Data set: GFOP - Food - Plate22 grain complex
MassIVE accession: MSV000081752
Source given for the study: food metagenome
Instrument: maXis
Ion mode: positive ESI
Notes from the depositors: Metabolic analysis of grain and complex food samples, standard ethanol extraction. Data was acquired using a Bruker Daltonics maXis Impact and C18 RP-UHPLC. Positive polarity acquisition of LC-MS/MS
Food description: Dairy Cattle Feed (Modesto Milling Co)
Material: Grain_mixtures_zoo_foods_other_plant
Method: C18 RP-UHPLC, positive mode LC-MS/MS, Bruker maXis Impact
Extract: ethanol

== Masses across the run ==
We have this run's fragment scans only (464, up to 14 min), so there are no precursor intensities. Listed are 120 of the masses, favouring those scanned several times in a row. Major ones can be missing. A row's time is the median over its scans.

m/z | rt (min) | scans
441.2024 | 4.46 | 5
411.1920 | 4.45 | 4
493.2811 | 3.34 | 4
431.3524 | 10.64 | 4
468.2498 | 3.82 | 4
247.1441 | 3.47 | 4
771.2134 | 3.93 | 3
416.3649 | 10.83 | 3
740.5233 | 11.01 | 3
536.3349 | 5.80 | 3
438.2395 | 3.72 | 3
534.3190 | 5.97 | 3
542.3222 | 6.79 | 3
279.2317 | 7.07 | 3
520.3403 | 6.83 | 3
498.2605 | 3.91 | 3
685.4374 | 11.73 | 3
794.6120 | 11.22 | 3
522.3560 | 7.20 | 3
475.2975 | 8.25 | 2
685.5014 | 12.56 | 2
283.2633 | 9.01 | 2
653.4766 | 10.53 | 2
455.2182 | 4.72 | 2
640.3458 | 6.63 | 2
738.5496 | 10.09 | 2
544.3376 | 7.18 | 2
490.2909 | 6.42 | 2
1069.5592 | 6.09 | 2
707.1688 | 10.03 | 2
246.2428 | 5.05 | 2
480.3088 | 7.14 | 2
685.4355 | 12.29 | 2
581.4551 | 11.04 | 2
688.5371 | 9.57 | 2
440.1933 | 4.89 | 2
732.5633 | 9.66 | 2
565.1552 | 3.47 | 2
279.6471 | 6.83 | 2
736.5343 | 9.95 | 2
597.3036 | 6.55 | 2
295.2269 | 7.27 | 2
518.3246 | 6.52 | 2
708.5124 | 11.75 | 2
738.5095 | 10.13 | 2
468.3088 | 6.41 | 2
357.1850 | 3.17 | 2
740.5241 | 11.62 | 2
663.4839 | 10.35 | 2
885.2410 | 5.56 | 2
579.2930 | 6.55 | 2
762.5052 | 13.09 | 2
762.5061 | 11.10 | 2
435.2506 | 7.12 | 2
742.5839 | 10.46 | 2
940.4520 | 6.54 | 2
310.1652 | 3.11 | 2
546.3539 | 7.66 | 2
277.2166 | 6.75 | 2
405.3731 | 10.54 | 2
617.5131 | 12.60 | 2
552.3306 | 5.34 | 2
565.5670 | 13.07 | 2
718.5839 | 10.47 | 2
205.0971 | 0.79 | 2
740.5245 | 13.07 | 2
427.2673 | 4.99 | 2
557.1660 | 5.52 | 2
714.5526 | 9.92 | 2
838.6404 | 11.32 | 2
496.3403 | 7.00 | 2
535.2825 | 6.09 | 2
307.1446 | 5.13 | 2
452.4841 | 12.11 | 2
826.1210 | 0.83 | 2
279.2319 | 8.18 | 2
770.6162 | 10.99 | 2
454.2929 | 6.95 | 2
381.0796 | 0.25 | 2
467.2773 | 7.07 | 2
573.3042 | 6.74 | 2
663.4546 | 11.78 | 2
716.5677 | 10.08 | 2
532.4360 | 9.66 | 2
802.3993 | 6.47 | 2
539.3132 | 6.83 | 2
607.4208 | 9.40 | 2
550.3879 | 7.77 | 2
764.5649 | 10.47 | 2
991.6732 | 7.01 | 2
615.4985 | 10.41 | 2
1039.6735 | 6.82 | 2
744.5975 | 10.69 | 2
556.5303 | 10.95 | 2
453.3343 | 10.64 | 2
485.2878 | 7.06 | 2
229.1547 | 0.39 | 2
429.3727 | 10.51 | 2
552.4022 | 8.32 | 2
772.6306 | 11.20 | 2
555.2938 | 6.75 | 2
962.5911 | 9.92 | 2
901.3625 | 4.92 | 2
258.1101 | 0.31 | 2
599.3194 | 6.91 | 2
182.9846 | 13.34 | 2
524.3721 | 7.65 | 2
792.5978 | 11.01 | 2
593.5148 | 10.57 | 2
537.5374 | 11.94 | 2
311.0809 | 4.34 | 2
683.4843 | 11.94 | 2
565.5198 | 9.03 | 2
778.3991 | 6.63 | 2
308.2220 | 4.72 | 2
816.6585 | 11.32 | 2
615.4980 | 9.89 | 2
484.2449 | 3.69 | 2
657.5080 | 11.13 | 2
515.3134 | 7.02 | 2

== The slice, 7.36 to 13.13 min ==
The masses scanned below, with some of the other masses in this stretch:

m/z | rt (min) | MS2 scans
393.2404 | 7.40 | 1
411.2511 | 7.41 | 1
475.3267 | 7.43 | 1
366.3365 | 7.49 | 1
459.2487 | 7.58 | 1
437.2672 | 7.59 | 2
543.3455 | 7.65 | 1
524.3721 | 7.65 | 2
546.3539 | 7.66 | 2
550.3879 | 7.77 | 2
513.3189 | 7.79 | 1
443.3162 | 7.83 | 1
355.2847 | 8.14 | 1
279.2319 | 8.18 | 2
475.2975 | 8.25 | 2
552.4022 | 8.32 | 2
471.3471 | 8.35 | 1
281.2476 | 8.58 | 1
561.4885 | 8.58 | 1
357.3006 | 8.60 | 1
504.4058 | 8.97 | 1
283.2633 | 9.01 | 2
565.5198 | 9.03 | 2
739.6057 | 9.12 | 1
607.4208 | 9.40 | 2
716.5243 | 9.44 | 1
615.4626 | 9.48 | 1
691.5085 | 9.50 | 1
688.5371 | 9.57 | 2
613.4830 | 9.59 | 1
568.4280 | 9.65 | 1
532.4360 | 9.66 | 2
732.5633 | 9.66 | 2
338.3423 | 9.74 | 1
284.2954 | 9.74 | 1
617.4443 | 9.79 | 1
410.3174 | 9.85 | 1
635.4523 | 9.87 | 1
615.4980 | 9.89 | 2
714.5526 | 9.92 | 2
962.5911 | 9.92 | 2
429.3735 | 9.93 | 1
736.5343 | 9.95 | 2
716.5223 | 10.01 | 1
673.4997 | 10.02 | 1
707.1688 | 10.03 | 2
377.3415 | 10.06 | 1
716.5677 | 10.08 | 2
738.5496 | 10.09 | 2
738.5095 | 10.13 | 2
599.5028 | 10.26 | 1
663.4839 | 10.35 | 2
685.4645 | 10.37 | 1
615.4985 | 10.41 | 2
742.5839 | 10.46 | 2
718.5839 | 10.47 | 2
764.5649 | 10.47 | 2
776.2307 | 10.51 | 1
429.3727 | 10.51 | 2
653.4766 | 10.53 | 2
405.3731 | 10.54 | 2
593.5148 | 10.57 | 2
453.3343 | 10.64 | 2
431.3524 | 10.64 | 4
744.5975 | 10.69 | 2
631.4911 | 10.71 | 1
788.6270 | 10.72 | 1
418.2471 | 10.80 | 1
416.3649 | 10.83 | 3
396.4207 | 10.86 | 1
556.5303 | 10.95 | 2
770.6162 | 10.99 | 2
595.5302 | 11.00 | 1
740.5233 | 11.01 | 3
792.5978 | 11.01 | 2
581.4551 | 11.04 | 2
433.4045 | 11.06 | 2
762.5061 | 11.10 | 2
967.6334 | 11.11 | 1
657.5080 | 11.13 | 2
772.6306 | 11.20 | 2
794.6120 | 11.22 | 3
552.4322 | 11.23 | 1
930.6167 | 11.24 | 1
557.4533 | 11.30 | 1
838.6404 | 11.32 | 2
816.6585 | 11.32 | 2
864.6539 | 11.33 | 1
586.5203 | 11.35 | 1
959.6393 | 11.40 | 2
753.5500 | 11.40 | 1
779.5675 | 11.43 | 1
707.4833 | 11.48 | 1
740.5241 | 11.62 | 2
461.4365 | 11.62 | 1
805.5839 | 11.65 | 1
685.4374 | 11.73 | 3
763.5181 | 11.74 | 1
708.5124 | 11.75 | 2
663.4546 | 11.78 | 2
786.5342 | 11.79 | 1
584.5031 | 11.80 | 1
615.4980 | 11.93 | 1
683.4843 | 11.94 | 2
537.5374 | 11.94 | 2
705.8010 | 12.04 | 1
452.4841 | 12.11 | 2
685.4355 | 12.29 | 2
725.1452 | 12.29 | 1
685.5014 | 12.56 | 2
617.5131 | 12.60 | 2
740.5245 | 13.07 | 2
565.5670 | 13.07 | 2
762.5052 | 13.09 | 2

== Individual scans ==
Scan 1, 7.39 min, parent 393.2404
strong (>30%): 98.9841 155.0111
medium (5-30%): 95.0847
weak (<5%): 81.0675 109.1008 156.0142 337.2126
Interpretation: The ion is C19H38O6P+. Likely class: Glycerophospholipids.
Peaks:
155.0111 C3H8O5P+
98.9841 H4O4P+
95.0847 C7H11+

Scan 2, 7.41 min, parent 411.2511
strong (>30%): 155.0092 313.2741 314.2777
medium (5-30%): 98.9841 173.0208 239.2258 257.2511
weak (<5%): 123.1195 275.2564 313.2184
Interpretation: Best ion formula, uncertain: C19H40O7P+. This ion alone may not settle the call.
Peaks:
313.2741 C19H37O3+
173.0208 C3H10O6P+
98.9841 H4O4P+

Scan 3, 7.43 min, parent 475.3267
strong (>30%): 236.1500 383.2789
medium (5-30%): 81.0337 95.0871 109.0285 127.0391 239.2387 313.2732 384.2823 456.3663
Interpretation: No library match. Formula: undetermined. Losses from the precursor: C6H10O5 to 313.2732. Low-mass fragments fit 127.0391 C6H7O3+, 109.0285 C6H5O2+, 81.0337 C5H5O+.

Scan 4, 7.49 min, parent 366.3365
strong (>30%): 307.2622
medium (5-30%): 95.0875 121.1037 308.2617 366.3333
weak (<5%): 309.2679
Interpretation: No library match. Ranked ion formulas (unconfirmed): C23H44NO2+, score 0.41. Losses from the precursor: C3H9N to 307.2622.

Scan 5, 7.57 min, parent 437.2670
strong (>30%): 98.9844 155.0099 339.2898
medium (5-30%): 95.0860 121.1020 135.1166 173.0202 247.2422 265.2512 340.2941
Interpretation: LPA 18:1, C21H41O7P, [M+H]+ (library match). Compound class: lysophosphatidic acid.
Peaks:
339.2898 C21H39O3+
247.2422 C18H31+
173.0202 C3H10O6P+
155.0099 C3H8O5P+
135.1166 C10H15+
121.1020 C9H13+
98.9844 H4O4P+
95.0860 C7H11+

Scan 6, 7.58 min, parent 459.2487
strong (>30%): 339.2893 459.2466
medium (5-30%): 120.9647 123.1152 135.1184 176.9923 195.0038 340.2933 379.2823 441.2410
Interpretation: Elutes with scan 5, and together they fit one molecule, C21H41O7P, as [M+H]+ there and [M+Na]+ here. That would make the ion C21H41NaO7P+.

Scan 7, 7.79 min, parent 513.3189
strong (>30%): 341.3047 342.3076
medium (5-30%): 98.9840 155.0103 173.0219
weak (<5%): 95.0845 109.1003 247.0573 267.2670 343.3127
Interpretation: Probably LPG 18:0, C24H49O9P, as [M+H]+.
Peaks:
341.3047 C21H41O3+
173.0219 C3H10O6P+
155.0103 C3H8O5P+
98.9840 H4O4P+

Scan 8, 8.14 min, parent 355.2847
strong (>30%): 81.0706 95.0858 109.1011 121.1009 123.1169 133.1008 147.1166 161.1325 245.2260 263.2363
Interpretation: Ion C21H39O4+, likely [M+H]+ of C21H38O4; structure open.
Peaks:
263.2363 C18H31O+
245.2260 C18H29+
161.1325 C12H17+
147.1166 C11H15+
133.1008 C10H13+
123.1169 C9H15+
121.1009 C9H13+
109.1011 C8H13+
95.0858 C7H11+
81.0706 C6H9+

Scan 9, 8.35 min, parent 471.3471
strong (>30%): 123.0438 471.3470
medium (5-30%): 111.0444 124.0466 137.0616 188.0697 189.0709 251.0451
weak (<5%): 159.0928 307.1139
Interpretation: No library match. Formula: undetermined. Low-mass fragments fit 123.0438 C7H7O2+, 111.0444 C6H7O2+.

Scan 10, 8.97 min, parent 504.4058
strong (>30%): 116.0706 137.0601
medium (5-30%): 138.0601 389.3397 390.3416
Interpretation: Best ion formula, uncertain: C31H54NO4+.
Peaks:
137.0601 C8H9O2+
116.0706 C5H10NO2+

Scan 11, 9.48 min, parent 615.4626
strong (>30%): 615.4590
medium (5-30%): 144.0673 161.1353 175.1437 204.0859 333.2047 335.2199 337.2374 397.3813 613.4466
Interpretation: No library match. Formula: undetermined.

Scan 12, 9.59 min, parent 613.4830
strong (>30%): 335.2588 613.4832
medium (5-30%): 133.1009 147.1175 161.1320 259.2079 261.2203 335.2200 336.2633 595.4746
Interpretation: Ion C39H65O5+, likely [M+H]+ of C39H64O5; structure open.

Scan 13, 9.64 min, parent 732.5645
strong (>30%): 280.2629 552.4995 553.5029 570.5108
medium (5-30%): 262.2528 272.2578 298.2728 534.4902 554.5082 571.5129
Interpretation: Ion C40H78NO10+, likely [M+H]+ of C40H77NO10; structure open. Likely class: Sphingolipids.
Peaks:
570.5108 C34H68NO5+
552.4995 C34H66NO4+
534.4902 C34H64NO3+
280.2629 C18H34NO+
272.2578 C16H34NO2+
262.2528 C18H32N+

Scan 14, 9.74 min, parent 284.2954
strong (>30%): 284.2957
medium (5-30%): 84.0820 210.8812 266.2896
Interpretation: The ion is C18H38NO+.

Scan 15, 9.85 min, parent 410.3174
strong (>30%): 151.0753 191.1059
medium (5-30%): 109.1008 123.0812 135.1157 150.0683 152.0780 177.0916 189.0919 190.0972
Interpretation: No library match. Formula: undetermined. Low-mass fragments fit 109.1008 C8H13+.

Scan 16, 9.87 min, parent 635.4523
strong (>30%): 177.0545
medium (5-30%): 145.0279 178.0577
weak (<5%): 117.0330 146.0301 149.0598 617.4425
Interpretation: Tentatively COc1cc(C=CC(=O)OCCCCCCCCCCCCCCCCCCCCCCCC(=O)OCC(O)CO)ccc1O or a related isomer (C37H62O8, [M+H]+). Likely class: Cinnamic acids and derivatives.
Chance of each structure for C37H62O8 [M+H]+:
COc1cc(C=CC(=O)OCCCCCCCCCCCCCCCCCCCCCCCC(=O)OCC(O)CO)ccc1O: 0.24
COc1cc(C=CC(=O)OCC(O)COC(=O)CCCCCCCCCCCCCCCCCCCCCCCO)ccc1O (in silico): 0.03
something else: 0.73
Peaks:
177.0545 C10H9O3+
145.0279 C9H5O2+

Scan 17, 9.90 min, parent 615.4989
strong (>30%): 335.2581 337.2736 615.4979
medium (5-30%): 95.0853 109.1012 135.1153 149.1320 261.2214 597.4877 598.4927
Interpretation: Best ion formula, uncertain: C39H67O5+.
Peaks:
615.4979 precursor
597.4877 C39H65O4+
337.2736 C21H37O3+
335.2581 C21H35O3+
261.2214 C18H29O+
149.1320 C11H17+
109.1012 C8H13+
95.0853 C7H11+

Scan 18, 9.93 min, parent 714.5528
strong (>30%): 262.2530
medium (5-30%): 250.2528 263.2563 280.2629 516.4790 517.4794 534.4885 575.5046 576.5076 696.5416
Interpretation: Tentatively the lipid HexCer 34:2;O3 (C40H75NO9, [M+H]+).
Peaks:
696.5416 C40H74NO8+
575.5046 C37H67O4+
534.4885 C34H64NO3+
516.4790 C34H62NO2+
280.2629 C18H34NO+
262.2530 C18H32N+
250.2528 C17H32N+

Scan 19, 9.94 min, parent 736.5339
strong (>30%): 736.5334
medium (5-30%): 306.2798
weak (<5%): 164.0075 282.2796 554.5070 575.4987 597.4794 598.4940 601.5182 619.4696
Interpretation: Elutes with scan 18, and the two masses fit one molecule, C40H75NO9, as [M+H]+ there and [M+Na]+ here. Tentatively the lipid HexCer 34:2;O3 (C40H75NO9, [M+Na]+). This ion alone may not settle the call.
Peaks:
736.5334 precursor
554.5070 C38H66O2+•
306.2798 C20H36NO+
282.2796 C18H36NO+
164.0075 C6H5NaO4+•

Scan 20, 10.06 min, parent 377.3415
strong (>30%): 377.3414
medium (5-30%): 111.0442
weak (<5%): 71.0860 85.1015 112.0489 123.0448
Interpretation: Likely 5-Nonadecylresorcinol, CCCCCCCCCCCCCCCCCCCc1cc(O)cc(O)c1 or a close isomer (C25H44O2, [M+H]+). Likely class: Phenols.
Peaks:
377.3414 precursor
123.0448 C7H7O2+
111.0442 C6H7O2+
85.1015 C6H13+
71.0860 C5H11+

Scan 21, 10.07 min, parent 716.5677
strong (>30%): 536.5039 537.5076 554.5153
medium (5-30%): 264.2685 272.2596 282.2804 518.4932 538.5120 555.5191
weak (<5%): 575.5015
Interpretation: Ion C40H78NO9+, likely [M+H]+ of C40H77NO9; structure open. Likely class: Sphingolipids.
Peaks:
554.5153 C34H68NO4+
536.5039 C34H66NO3+
518.4932 C34H64NO2+
264.2685 C18H34N+

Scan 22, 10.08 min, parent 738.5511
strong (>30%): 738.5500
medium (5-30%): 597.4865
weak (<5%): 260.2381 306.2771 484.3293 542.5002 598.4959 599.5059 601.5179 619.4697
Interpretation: Elutes with scan 21, and the two masses fit one molecule, C40H77NO9, as [M+H]+ there and [M+Na]+ here. [M+Na]+ of HexCer 34:1;O3, C40H77NO9. This ion alone may not settle the call.
Peaks:
738.5500 precursor
599.5059 C39H67O4+
598.4959 C39H66O4+•
306.2771 C18H37NNaO+
260.2381 C18H30N+

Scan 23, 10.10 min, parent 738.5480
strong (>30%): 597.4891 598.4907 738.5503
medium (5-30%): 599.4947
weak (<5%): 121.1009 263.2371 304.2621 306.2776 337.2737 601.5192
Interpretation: Comes out with scan 21, and the two masses fit one molecule, C40H77NO9, as [M+H]+ there and [M+Na]+ here. Probably HexCer 34:1;O3, C40H77NO9, as [M+Na]+. This ion alone may not settle the call.
Peaks:
738.5503 precursor
597.4891 C39H65O4+
337.2737 C21H37O3+
306.2776 C18H37NNaO+
304.2621 C18H35NNaO+
121.1009 C9H13+

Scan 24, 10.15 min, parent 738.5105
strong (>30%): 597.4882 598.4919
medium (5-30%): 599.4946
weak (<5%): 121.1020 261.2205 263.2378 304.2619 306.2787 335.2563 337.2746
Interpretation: phosphatidylethanolamine; PE 36:5; C41H72NO8P; [M+H]+.
Peaks:
597.4882 C39H65O4+
306.2787 C20H36NO+
263.2378 C18H31O+
121.1020 C9H13+

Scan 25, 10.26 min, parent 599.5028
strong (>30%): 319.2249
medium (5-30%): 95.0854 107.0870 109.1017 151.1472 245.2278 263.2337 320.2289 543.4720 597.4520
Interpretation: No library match. Formula: undetermined. Low-mass fragments fit 109.1017 C8H13+, 95.0854 C7H11+.

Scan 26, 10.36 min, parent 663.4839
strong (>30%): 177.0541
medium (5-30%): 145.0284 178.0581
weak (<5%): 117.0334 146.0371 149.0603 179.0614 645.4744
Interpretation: The ion is C39H67O8+. Likely class: Cinnamic acids and derivatives.
Peaks:
177.0541 C10H9O3+
145.0284 C9H5O2+

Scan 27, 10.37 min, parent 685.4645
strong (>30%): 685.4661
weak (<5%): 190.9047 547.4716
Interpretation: The ion is C39H66NaO8+. This ion alone may not settle the call.

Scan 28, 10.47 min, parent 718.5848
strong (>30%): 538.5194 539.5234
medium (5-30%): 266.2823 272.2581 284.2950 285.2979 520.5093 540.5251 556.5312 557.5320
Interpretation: Probably HexCer 34:0;O3, C40H79NO9, as [M+H]+.
Peaks:
556.5312 C34H70NO4+
538.5194 C34H68NO3+
520.5093 C34H66NO2+
284.2950 C18H38NO+
272.2581 C16H34NO2+

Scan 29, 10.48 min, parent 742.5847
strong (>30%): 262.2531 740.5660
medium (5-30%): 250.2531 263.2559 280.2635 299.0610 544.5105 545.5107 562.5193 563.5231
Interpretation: Ion C42H80NO9+, likely [M+H]+ of C42H79NO9; structure open. Likely class: Sphingolipids.
Peaks:
562.5193 C36H68NO3+
544.5105 C36H66NO2+
280.2635 C18H34NO+
262.2531 C18H32N+
250.2531 C17H32N+

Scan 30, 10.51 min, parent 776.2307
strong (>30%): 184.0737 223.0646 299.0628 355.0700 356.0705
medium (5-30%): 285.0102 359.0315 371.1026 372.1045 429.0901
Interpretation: Reads as siloxane background ion.

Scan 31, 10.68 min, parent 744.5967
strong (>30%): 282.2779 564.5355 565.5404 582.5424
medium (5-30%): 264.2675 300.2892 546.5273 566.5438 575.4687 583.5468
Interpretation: [M+H]+ of HexCer 36:1;O3, C42H81NO9.
Peaks:
564.5355 C36H70NO3+
300.2892 C18H38NO2+

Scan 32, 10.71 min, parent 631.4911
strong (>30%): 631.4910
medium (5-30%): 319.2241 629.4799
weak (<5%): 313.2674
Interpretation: Best ion formula, uncertain: C39H67O6+. This scan alone may not settle the call.

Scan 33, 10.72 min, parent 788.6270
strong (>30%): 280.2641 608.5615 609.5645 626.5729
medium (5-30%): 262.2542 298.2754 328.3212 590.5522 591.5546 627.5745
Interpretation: Tentatively the lipid HexCer 38:1;O4 (C44H85NO10, [M+H]+).
Peaks:
626.5729 C38H76NO5+
608.5615 C38H74NO4+
590.5522 C38H72NO3+
328.3212 C20H42NO2+
280.2641 C18H34NO+

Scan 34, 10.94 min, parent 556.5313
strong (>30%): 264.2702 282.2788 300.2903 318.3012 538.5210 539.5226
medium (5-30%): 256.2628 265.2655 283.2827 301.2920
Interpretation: Probably Cer 34:0;O3, C34H69NO4, as [M+H]+.
Peaks:
538.5210 C34H68NO3+
318.3012 C18H40NO3+
300.2903 C18H38NO2+
282.2788 C18H36NO+
256.2628 C16H34NO+

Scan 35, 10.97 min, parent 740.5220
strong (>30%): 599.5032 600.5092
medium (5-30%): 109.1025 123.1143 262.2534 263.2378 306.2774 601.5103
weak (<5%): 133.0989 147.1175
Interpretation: phosphatidylethanolamine; PE 36:4; C41H74NO8P; [M+H]+.
Peaks:
599.5032 C39H67O4+
263.2378 C18H31O+
262.2534 C18H32N+

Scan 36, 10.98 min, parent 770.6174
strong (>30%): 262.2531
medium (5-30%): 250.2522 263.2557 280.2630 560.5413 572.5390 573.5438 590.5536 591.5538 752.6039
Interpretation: [M+H]+ of HexCer 38:2;O3, C44H83NO9.
Peaks:
752.6039 C44H82NO8+
573.5438 C35H73O5+
572.5390 C38H70NO2+
560.5413 C37H70NO2+
280.2630 C18H34NO+
262.2531 C18H32N+
250.2522 C17H32N+

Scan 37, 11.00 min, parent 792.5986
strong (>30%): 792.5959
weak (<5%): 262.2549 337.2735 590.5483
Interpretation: Comes out with scan 36, and the two masses fit one molecule, C44H83NO9, as [M+H]+ there and [M+Na]+ here. The ion is then C44H83NNaO9+.
Peaks:
792.5959 precursor
590.5483 C36H73NNaO3+
337.2735 C21H37O3+

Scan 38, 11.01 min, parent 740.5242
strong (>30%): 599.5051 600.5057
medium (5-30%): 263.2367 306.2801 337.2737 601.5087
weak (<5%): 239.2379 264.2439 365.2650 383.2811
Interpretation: Level 3: PE 36:4 | C41H74NO8P | [M+H]+.
Peaks:
599.5051 C39H67O4+
337.2737 C21H37O3+
306.2801 C20H36NO+
263.2367 C18H31O+

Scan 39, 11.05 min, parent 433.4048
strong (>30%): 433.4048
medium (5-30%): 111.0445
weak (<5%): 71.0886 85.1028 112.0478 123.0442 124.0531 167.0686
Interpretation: Best ion formula, uncertain: C29H53O2+. This scan alone may not settle the call.
Peaks:
433.4048 precursor
123.0442 C7H7O2+
111.0445 C6H7O2+

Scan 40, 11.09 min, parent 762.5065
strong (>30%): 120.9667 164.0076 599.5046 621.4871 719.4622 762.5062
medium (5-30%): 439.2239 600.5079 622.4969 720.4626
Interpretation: Ion C41H74NNaO8P+, likely [M+Na]+ of C41H74NO8P; structure open. Likely class: Glycerophospholipids.
Peaks:
762.5062 precursor
719.4622 C39H69NaO8P+
622.4969 C37H69NO4P+
599.5046 C39H67O4+
439.2239 C23H36O6P+
164.0076 C2H8NNaO4P+

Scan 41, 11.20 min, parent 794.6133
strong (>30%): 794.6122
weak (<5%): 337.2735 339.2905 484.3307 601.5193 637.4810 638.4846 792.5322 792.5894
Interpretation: The ion is C44H85NNaO9+. This ion alone may not settle the call.

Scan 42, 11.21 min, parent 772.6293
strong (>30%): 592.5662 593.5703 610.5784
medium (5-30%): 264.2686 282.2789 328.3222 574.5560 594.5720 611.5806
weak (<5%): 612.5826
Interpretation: Ion C44H86NO9+, likely [M+H]+ of C44H85NO9; structure open. Likely class: Sphingolipids.
Peaks:
610.5784 C38H76NO4+
592.5662 C38H74NO3+
574.5560 C38H72NO2+
328.3222 C20H42NO2+
282.2789 C18H36NO+
264.2686 C18H34N+

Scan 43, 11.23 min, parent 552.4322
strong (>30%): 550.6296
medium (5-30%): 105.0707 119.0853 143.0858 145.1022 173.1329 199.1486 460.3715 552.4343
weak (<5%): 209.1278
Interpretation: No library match. Formula: undetermined. Low-mass fragments fit 173.1329 C13H17+, 143.0858 C11H11+, 119.0853 C9H11+.

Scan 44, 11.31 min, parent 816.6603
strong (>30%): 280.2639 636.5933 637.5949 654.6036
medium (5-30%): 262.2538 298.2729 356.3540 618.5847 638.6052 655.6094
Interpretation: Tentatively the lipid HexCer 40:1;O4 (C46H89NO10, [M+H]+).
Peaks:
654.6036 C40H80NO5+
636.5933 C40H78NO4+
280.2639 C18H34NO+
262.2538 C18H32N+

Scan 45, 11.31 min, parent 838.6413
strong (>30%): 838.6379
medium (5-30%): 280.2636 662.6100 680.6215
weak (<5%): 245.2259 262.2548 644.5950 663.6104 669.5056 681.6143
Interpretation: Appears at about the same time as scan 44, and the two masses fit one molecule, C46H89NO10, as [M+H]+ there and [M+Na]+ here. Tentatively the lipid HexCer 40:1;O4 (C46H89NO10, [M+Na]+). This ion alone may not settle the call.
Peaks:
838.6379 precursor
681.6143 C44H82NaO3+
680.6215 C42H82NO5+
662.6100 C42H80NO4+
644.5950 C40H79NNaO3+
280.2636 C18H34NO+
245.2259 C18H29+

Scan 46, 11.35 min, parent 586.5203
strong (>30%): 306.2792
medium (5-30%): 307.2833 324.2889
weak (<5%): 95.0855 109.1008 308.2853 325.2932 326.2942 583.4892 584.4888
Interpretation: Ion C38H68NO3+, likely [M+H]+ of C38H67NO3; structure open. Likely class: Fatty Acyls.
Chance of each structure for C38H67NO3 [M+H]+:
CCCCCC=CCC=CCCCCCCCC(=O)NCCOC(=O)CCCCCCCC=CCC=CCCCCC (in silico): 0.17
CCCCCC=CCC=CCCCCCCCC(=O)N(CCO)C(=O)CCCCCCCC=CCC=CCCCCC: 0.14
something else: 0.69
Peaks:
324.2889 C20H38NO2+
306.2792 C20H36NO+

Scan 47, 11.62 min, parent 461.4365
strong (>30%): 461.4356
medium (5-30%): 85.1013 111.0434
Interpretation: The ion is C31H57O2+.
Peaks:
461.4356 precursor
111.0434 C6H7O2+
85.1013 C6H13+

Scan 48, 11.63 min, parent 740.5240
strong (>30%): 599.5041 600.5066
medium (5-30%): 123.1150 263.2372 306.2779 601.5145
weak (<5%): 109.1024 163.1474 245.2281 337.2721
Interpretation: Lipid: PE 36:4 (C41H74NO8P, [M+H]+).
Peaks:
599.5041 C39H67O4+
263.2372 C18H31O+

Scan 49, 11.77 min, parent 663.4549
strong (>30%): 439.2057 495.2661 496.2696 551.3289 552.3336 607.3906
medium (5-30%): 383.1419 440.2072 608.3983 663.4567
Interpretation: [M+H]+ of Tris(2,4-di-tert-butylphenyl)phosphate (C42H63O4P); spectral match. c1(OP(=O)(Oc2ccc(C(C)(C)C)cc2C(C)(C)C)Oc2ccc(C(C)(C)C)cc2C(C)(C)C)ccc(C(C)(C)C)cc1C(C)(C)C. Compound class: Organic acids and derivatives > Organic phosphoric acids and derivatives.
Peaks:
663.4567 precursor
608.3983 C38H57O4P+•
607.3906 C38H56O4P+
551.3289 C34H48O4P+
495.2661 C30H40O4P+
383.1419 C22H24O4P+

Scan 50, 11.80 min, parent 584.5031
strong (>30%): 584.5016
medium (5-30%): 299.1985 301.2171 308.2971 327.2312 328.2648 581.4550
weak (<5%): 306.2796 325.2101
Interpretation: Best ion formula, uncertain: C36H67NNaO3+. This ion alone may not settle the call.

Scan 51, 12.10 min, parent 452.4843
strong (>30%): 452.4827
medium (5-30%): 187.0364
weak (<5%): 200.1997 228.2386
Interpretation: Best ion formula, uncertain: C30H62NO+. This scan alone may not settle the call.

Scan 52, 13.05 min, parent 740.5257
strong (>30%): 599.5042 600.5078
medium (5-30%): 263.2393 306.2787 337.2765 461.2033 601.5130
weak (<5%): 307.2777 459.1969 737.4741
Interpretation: Lipid: PE 36:4 (C41H74NO8P, [M+H]+).
Peaks:
599.5042 C39H67O4+
306.2787 C20H36NO+

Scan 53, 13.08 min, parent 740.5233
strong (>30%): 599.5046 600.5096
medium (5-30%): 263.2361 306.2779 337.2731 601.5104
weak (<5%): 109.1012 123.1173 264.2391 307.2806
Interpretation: Level 3: PE 36:4 | C41H74NO8P | [M+H]+.
Peaks:
600.5096 C35H71NO4P+
599.5046 C39H67O4+
337.2731 C21H37O3+
263.2361 C18H31O+

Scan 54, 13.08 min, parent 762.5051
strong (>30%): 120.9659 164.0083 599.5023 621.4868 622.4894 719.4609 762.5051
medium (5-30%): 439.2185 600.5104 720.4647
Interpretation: Appears at about the same time as scan 52, and the two masses fit one molecule, C41H74NO8P, as [M+H]+ there and [M+Na]+ here. The ion is then C41H74NNaO8P+.
Peaks:
762.5051 precursor
719.4609 C39H69NaO8P+
164.0083 C2H8NNaO4P+

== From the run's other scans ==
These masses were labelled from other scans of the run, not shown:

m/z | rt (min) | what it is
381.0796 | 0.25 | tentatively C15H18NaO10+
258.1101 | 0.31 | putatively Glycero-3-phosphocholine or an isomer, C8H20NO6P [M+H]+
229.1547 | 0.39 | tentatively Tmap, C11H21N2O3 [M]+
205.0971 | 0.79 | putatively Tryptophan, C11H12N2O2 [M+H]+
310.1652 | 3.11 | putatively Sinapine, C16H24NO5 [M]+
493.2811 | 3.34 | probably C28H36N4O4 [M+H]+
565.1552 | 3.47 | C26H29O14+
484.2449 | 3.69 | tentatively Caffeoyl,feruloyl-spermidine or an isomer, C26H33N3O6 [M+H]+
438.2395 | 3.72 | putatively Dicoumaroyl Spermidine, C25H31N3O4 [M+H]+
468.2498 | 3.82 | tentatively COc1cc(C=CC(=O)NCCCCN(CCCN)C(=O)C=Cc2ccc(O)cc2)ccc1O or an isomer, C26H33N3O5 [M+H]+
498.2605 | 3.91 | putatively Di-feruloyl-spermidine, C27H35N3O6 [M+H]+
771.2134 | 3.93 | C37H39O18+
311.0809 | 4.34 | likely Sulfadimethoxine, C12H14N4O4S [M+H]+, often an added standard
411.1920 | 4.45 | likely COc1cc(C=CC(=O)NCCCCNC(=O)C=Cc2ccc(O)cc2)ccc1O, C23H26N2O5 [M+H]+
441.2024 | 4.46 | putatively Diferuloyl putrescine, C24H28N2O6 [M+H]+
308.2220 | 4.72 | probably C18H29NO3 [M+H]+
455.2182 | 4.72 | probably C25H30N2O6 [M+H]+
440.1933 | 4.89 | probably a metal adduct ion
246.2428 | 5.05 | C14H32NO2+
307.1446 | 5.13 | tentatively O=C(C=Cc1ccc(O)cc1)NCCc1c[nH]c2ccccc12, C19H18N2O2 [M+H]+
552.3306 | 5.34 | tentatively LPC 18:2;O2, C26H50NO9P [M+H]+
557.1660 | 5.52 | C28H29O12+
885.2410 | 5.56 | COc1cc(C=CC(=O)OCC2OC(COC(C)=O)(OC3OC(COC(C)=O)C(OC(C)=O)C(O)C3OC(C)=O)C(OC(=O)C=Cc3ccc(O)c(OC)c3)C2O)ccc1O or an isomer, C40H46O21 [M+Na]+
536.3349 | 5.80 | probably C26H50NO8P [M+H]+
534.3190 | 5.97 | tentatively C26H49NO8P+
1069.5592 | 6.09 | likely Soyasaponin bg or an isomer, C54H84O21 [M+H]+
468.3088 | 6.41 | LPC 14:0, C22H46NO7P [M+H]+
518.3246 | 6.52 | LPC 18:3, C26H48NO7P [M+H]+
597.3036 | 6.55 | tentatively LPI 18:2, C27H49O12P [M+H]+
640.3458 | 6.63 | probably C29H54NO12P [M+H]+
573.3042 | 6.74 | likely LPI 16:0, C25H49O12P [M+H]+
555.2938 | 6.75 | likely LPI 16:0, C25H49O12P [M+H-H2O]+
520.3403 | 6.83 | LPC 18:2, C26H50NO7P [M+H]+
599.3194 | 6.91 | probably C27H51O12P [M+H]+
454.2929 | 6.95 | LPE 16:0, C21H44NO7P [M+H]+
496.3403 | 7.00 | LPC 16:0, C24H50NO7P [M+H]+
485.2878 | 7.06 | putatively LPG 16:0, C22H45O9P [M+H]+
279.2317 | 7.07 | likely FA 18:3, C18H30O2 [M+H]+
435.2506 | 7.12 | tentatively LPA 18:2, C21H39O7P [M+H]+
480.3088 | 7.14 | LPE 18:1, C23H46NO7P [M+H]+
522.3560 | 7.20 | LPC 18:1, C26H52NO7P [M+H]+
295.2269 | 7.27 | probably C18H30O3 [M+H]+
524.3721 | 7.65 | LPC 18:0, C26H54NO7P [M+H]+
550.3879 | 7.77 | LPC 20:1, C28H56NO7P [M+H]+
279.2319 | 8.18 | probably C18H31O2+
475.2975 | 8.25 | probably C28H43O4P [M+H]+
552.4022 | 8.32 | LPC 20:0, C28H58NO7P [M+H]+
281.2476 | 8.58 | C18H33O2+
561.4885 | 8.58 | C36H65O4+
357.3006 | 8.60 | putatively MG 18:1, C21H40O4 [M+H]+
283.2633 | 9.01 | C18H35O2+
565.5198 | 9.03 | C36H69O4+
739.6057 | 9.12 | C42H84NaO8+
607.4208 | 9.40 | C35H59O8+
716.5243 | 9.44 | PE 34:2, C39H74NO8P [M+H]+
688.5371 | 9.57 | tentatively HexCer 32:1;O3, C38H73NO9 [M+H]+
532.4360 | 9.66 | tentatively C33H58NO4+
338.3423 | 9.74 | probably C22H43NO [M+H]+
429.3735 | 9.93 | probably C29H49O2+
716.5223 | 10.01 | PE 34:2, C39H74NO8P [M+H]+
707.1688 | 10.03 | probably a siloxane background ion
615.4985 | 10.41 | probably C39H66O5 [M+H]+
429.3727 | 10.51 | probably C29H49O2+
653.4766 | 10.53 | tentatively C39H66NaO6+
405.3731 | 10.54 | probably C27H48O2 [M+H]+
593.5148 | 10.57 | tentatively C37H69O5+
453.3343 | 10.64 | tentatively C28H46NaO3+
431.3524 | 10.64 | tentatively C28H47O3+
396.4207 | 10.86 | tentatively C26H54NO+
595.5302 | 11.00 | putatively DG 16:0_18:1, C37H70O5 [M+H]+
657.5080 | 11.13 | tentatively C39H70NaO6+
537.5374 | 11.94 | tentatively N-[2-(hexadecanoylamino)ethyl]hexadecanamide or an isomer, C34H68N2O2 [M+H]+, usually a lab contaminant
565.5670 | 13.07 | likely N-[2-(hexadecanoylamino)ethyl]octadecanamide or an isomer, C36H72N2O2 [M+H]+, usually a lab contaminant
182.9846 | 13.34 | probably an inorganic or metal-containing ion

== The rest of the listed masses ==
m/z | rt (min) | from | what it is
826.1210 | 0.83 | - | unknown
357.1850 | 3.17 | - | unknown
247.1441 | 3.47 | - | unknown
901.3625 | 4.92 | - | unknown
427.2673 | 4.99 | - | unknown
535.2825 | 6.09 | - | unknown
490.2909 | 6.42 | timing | probably [M+Na]+ of the molecule that gives 468.3088 (LPC 14:0)
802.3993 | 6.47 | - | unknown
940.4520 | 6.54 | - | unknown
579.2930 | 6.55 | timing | probably [M+H-H2O]+ of the molecule that gives 597.3036 (tentatively LPI 18:2)
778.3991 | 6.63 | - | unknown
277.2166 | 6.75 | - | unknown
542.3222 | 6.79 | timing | probably [M+Na]+ of the molecule that gives 520.3403 (LPC 18:2)
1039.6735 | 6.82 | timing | probably [2M+H]+ of the molecule that gives 520.3403 (LPC 18:2)
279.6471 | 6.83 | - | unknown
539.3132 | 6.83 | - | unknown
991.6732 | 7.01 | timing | probably [2M+H]+ of the molecule that gives 496.3403 (LPC 16:0)
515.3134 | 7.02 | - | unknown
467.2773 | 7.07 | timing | probably [M+H-H2O]+ of the molecule that gives 485.2878 (putatively LPG 16:0)
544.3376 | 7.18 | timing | probably [M+Na]+ of the molecule that gives 522.3560 (LPC 18:1)
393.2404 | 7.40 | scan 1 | C19H38O6P+
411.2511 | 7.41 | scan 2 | tentatively C19H40O7P+
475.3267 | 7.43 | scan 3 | unknown
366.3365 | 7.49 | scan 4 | unknown
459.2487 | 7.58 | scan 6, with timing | probably [M+Na]+ of the molecule that gives 437.2672 (putatively LPA 18:1)
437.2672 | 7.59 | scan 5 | putatively LPA 18:1, C21H41O7P [M+H]+
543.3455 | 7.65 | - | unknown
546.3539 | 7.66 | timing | probably [M+Na]+ of the molecule that gives 524.3721 (LPC 18:0)
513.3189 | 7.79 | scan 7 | likely LPG 18:0, C24H49O9P [M+H]+
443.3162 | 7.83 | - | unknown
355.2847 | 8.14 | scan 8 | probably C21H38O4 [M+H]+
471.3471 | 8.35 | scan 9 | unknown
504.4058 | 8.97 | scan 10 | tentatively C31H54NO4+
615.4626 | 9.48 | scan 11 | unknown
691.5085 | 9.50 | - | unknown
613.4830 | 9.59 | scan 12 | probably C39H64O5 [M+H]+
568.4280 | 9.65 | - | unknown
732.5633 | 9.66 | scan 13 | probably C40H77NO10 [M+H]+
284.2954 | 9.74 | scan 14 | probably C18H38NO+
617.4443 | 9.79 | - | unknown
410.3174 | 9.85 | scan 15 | unknown
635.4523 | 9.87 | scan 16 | tentatively COc1cc(C=CC(=O)OCCCCCCCCCCCCCCCCCCCCCCCC(=O)OCC(O)CO)ccc1O or an isomer, C37H62O8 [M+H]+
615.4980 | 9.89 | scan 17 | tentatively C39H67O5+
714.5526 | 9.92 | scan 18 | tentatively HexCer 34:2;O3, C40H75NO9 [M+H]+
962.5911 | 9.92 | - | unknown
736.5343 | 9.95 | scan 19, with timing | probably [M+Na]+ of the molecule that gives 714.5526 (tentatively HexCer 34:2;O3)
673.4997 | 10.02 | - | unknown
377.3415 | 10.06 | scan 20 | likely 5-Nonadecylresorcinol or an isomer, C25H44O2 [M+H]+
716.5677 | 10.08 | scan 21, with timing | probably [M+H]+ of the molecule that gives 738.5496 (likely HexCer 34:1;O3)
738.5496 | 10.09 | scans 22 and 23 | likely HexCer 34:1;O3, C40H77NO9 [M+Na]+
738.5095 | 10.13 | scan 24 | PE 36:5, C41H72NO8P [M+H]+
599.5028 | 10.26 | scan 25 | unknown
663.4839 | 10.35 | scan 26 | C39H67O8+
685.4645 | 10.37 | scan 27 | probably C39H66NaO8+
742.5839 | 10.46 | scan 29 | probably C42H79NO9 [M+H]+
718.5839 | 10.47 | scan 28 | likely HexCer 34:0;O3, C40H79NO9 [M+H]+
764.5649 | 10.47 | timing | probably [M+Na]+ of the molecule that gives 742.5839 (C42H79NO9)
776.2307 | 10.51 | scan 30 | probably a siloxane background ion
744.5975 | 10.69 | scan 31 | HexCer 36:1;O3, C42H81NO9 [M+H]+
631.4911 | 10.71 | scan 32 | tentatively C39H67O6+
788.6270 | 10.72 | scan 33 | tentatively HexCer 38:1;O4, C44H85NO10 [M+H]+
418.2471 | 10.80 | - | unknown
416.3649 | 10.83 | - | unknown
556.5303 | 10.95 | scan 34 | likely Cer 34:0;O3, C34H69NO4 [M+H]+
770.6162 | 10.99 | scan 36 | HexCer 38:2;O3, C44H83NO9 [M+H]+
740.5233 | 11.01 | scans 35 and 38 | PE 36:4, C41H74NO8P [M+H]+
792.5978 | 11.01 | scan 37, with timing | probably [M+Na]+ of the molecule that gives 770.6162 (HexCer 38:2;O3)
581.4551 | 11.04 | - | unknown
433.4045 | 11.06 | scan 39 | tentatively C29H53O2+
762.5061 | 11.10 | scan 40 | probably C41H74NO8P [M+Na]+
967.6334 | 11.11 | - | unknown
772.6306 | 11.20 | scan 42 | probably C44H85NO9 [M+H]+
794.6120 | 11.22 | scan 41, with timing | probably [M+Na]+ of the molecule that gives 772.6306 (C44H85NO9)
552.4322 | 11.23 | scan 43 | unknown
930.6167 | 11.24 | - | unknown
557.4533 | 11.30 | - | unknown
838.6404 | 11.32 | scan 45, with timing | probably [M+Na]+ of the molecule that gives 816.6585 (tentatively HexCer 40:1;O4)
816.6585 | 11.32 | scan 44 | tentatively HexCer 40:1;O4, C46H89NO10 [M+H]+
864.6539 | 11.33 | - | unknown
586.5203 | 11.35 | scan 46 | probably C38H67NO3 [M+H]+
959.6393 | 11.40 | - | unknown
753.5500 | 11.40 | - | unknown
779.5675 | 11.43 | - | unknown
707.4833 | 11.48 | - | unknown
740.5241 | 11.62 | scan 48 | PE 36:4, C41H74NO8P [M+H]+
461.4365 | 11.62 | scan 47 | C31H57O2+
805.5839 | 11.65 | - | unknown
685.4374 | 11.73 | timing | probably [M+Na]+ of the molecule that gives 663.4546 (putatively Tris(2,4-di-tert-butylphenyl)phosphate), usually a lab contaminant
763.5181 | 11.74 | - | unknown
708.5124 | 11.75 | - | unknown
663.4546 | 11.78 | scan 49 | putatively Tris(2,4-di-tert-butylphenyl)phosphate, C42H63O4P [M+H]+, usually a lab contaminant
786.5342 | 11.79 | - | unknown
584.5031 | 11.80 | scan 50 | tentatively C36H67NNaO3+
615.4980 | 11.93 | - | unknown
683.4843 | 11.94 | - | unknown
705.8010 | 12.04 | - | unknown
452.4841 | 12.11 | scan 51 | tentatively C30H62NO+
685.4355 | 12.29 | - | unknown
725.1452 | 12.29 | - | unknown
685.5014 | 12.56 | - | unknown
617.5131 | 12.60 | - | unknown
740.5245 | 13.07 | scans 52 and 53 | PE 36:4, C41H74NO8P [M+H]+
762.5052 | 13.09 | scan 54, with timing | probably [M+Na]+ of the molecule that gives 740.5245 (PE 36:4)

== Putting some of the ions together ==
- At 6.41 min, 2 masses probably come from one molecule, LPC 14:0 (C22H46NO7P): 468.3088 [M+H]+ and 490.2909 [M+Na]+.
- At 6.55 min, 2 masses probably come from one molecule, tentatively LPI 18:2 (C27H49O12P): 597.3036 [M+H]+ and 579.2930 [M+H-H2O]+.
- At 6.83 min, 3 masses probably come from one molecule, LPC 18:2 (C26H50NO7P): 520.3403 [M+H]+, 542.3222 [M+Na]+ and 1039.6735 [2M+H]+.
- At 7.00 min, 2 masses probably come from one molecule, LPC 16:0 (C24H50NO7P): 496.3403 [M+H]+ and 991.6732 [2M+H]+.
- At 7.06 min, 2 masses probably come from one molecule, putatively LPG 16:0 (C22H45O9P): 485.2878 [M+H]+ and 467.2773 [M+H-H2O]+.
- At 7.20 min, 2 masses probably come from one molecule, LPC 18:1 (C26H52NO7P): 522.3560 [M+H]+ and 544.3376 [M+Na]+.
- At 7.59 min, 2 masses probably come from one molecule, putatively LPA 18:1 (C21H41O7P): 437.2672 [M+H]+ and 459.2487 [M+Na]+.
- At 7.65 min, 2 masses probably come from one molecule, LPC 18:0 (C26H54NO7P): 524.3721 [M+H]+ and 546.3539 [M+Na]+.
- At 9.92 min, 2 masses probably come from one molecule, tentatively HexCer 34:2;O3 (C40H75NO9): 714.5526 [M+H]+ and 736.5343 [M+Na]+.
- At 10.09 min, 2 masses probably come from one molecule, likely HexCer 34:1;O3 (C40H77NO9): 738.5496 [M+Na]+ and 716.5677 [M+H]+.
- At 10.46 min, 2 masses probably come from one molecule, C42H79NO9: 742.5839 [M+H]+ and 764.5649 [M+Na]+.
- At 10.99 min, 2 masses probably come from one molecule, HexCer 38:2;O3 (C44H83NO9): 770.6162 [M+H]+ and 792.5978 [M+Na]+.
- At 11.20 min, 2 masses probably come from one molecule, C44H85NO9: 772.6306 [M+H]+ and 794.6120 [M+Na]+.
- At 11.32 min, 2 masses probably come from one molecule, tentatively HexCer 40:1;O4 (C46H89NO10): 816.6585 [M+H]+ and 838.6404 [M+Na]+.
- At 11.78 min, 2 masses probably come from one molecule, putatively Tris(2,4-di-tert-butylphenyl)phosphate (C42H63O4P), usually a lab contaminant: 663.4546 [M+H]+ and 685.4374 [M+Na]+.
- At 13.07 min, 2 masses probably come from one molecule, PE 36:4 (C41H74NO8P): 740.5245 [M+H]+ and 762.5052 [M+Na]+.